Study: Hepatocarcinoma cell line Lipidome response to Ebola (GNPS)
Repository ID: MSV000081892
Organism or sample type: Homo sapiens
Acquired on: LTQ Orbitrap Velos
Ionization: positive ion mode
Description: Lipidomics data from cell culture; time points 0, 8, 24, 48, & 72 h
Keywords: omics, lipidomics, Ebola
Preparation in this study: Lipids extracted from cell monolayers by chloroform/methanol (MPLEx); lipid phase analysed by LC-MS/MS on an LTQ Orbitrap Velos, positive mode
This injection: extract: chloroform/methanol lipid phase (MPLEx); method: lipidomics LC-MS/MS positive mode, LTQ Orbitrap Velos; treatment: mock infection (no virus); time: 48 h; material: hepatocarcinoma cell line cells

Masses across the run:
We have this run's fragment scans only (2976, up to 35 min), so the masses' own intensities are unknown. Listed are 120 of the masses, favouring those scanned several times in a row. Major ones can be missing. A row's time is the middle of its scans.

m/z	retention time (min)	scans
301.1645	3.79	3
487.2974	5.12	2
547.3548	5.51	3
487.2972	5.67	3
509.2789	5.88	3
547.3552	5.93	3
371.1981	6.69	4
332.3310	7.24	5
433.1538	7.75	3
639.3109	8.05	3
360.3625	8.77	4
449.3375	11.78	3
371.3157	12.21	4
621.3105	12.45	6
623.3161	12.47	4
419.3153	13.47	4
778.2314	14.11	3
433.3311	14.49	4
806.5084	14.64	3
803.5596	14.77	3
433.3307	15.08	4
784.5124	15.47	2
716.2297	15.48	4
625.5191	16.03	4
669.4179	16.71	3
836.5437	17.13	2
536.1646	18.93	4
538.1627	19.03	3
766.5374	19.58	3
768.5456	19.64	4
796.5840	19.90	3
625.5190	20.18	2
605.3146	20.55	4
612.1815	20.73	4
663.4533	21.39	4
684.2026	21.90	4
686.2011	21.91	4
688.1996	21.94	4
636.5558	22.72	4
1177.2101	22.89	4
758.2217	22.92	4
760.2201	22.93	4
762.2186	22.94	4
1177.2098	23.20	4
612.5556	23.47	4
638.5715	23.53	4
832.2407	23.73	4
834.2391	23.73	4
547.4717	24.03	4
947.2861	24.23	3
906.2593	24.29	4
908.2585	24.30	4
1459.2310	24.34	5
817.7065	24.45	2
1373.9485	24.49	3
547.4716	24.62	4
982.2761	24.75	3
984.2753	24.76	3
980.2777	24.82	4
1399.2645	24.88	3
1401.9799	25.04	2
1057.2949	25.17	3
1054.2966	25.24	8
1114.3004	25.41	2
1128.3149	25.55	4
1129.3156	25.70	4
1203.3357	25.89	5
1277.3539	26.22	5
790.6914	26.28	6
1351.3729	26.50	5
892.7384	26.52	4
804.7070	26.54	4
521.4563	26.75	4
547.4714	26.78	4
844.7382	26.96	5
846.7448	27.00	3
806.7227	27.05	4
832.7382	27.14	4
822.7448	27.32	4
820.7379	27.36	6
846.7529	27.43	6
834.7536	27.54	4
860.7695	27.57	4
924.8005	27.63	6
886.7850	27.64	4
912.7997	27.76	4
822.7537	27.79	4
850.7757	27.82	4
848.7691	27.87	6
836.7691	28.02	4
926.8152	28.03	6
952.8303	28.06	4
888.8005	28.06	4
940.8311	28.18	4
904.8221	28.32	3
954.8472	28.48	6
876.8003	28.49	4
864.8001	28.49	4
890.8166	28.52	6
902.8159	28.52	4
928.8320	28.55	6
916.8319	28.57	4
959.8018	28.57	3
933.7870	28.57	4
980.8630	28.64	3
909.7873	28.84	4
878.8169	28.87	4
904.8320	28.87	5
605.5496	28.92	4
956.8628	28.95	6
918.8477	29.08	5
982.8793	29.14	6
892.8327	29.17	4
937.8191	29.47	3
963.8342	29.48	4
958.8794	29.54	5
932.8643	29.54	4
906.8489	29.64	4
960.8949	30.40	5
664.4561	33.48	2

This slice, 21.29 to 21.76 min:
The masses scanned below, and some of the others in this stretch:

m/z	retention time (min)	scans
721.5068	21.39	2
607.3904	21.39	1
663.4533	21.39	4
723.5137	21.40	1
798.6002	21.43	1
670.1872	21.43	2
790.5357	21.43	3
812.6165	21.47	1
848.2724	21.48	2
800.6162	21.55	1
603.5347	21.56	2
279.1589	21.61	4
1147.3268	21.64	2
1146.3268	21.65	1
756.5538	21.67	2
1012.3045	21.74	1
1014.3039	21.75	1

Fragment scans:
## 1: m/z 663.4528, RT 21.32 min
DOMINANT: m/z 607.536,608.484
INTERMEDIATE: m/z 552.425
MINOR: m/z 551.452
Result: Ion formula C42H64O4P+; adduct and structure open. This scan alone may not settle the call.

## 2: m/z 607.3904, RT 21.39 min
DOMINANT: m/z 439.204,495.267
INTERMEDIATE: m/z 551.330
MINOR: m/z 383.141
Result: Likely formula C38H55O4P ([M+H]+, ion C38H56O4P+). Likely class: Organic phosphoric acids and derivatives.
Chance of each structure for C38H55O4P [M+H]+:
  CC(C)(C)c1ccc(OP(=O)(Oc2ccc(C(C)(C)C)cc2C(C)(C)C)Oc2ccc(C(C)(C)C)cc2C(C)(C)C)cc1 (in silico), p=16%
  (2-tert-butylphenyl) bis(2,4-ditert-butylphenyl) phosphate, CC(C)(C)c1ccc(OP(=O)(Oc2ccccc2C(C)(C)C)Oc2ccc(C(C)(C)C)cc2C(C)(C)C)c(C(C)(C)C)c1, p=4%
  none of these, p=80%

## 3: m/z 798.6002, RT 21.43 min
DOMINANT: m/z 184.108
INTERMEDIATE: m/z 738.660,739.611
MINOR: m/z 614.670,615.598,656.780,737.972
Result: Ion formula probably C45H85NO8P+.

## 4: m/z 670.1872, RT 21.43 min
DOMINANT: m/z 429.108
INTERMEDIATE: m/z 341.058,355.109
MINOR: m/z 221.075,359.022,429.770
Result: Likely siloxane background ion. This scan alone may not settle the call.

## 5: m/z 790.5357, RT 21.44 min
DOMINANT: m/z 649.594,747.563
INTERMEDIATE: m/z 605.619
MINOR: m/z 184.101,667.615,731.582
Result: Ion formula probably C43H78NNaO8P+. This scan alone may not settle the call. Some main peaks are unassigned, so the spectrum may be mixed.

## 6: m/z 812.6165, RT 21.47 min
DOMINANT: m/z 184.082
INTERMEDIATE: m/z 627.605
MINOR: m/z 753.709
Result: Ion formula probably C46H87NO8P+.

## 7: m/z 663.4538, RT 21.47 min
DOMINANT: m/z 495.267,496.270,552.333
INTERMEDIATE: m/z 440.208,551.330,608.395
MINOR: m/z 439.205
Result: Likely Tris(2,4-di-tert-butylphenyl)phosphate, CC(C)(C)c1ccc(OP(=O)(Oc2ccc(C(C)(C)C)cc2C(C)(C)C)Oc2ccc(C(C)(C)C)cc2C(C)(C)C)c(C(C)(C)C)c1 (C42H63O4P, [M+H]+).

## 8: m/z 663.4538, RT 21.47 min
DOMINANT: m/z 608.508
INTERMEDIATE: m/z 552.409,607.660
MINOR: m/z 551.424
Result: Ion formula C42H64O4P+; adduct and structure open. This scan alone may not settle the call. Some main peaks are unassigned, so the spectrum may be mixed.

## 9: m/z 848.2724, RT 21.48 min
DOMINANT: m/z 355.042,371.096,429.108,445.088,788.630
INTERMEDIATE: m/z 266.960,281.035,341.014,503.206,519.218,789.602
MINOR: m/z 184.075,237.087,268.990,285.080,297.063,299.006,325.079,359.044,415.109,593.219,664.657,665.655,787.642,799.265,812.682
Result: Likely siloxane background ion. This scan alone may not settle the call.

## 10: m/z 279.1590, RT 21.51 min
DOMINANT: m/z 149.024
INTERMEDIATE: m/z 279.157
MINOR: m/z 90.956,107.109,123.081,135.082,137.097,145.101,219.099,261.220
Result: [M+H]+ of C16H22O4; a weak lead is Dibutyl phthalate, CCCCOC(=O)c1ccccc1C(=O)OCCCC or something close to it. Likely class: Benzene and substituted derivatives.

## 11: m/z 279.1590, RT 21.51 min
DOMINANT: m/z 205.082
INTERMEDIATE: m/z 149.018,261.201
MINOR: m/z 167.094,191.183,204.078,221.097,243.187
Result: Ion formula C16H23O4+; adduct and structure open. This scan alone may not settle the call. Some main peaks are unassigned, so the spectrum may be mixed.

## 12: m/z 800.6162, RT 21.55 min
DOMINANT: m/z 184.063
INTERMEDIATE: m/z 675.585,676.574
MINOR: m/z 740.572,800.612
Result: Ion formula probably C45H87NO8P+. This scan alone may not settle the call.

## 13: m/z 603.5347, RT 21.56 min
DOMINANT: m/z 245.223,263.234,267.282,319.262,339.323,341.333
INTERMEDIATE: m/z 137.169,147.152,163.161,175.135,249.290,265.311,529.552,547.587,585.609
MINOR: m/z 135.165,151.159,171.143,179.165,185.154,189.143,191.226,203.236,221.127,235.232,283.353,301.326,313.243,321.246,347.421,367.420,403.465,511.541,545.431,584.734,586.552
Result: Ion formula probably C39H71O4+.

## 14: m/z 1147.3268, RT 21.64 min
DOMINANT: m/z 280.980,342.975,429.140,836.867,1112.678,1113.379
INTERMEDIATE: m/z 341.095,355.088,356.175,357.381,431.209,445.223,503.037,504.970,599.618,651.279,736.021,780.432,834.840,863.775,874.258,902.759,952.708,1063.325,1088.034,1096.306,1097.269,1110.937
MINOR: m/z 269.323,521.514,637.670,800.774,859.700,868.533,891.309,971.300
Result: Assigned ions: 445.223 C25H33O7+, 431.209 C24H31O7+, 429.140 C19H25O11+. Ion formula probably C54H60NaO26+.

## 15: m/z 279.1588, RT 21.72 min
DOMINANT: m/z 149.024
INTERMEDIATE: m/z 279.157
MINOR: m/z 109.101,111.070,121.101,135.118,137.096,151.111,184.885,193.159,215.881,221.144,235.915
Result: [M+H]+ of C16H22O4; a weak lead is Dibutyl phthalate, CCCCOC(=O)c1ccccc1C(=O)OCCCC or something close to it. Likely class: Benzene and substituted derivatives.

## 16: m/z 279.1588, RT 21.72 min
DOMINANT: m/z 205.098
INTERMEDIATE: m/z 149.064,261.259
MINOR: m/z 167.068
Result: Ion formula C16H23O4+; adduct and structure open. This scan alone may not settle the call. Some main peaks are unassigned, so the spectrum may be mixed.

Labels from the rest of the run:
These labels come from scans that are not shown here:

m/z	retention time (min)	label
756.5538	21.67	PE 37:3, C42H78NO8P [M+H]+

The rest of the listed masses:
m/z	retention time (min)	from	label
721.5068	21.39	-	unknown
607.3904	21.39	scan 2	probably C38H55O4P [M+H]+
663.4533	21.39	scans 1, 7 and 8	likely Tris(2,4-di-tert-butylphenyl)phosphate, C42H63O4P [M+H]+, usually a lab contaminant
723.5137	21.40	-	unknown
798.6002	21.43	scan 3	tentatively C45H85NO8P+
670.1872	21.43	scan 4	probably a siloxane background ion
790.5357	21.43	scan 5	tentatively C43H78NNaO8P+ (the spectrum may be mixed)
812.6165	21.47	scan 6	tentatively C46H87NO8P+
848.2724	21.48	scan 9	probably a siloxane background ion
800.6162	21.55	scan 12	tentatively C45H87NO8P+
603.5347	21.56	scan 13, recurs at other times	tentatively C39H71O4+ (perhaps background, or a peak's tail)
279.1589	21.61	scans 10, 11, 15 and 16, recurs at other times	tentatively Dibutyl phthalate or an isomer, C16H22O4 [M+H]+, usually a lab contaminant (perhaps background, or a peak's tail)
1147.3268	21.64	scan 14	tentatively C54H60NaO26+
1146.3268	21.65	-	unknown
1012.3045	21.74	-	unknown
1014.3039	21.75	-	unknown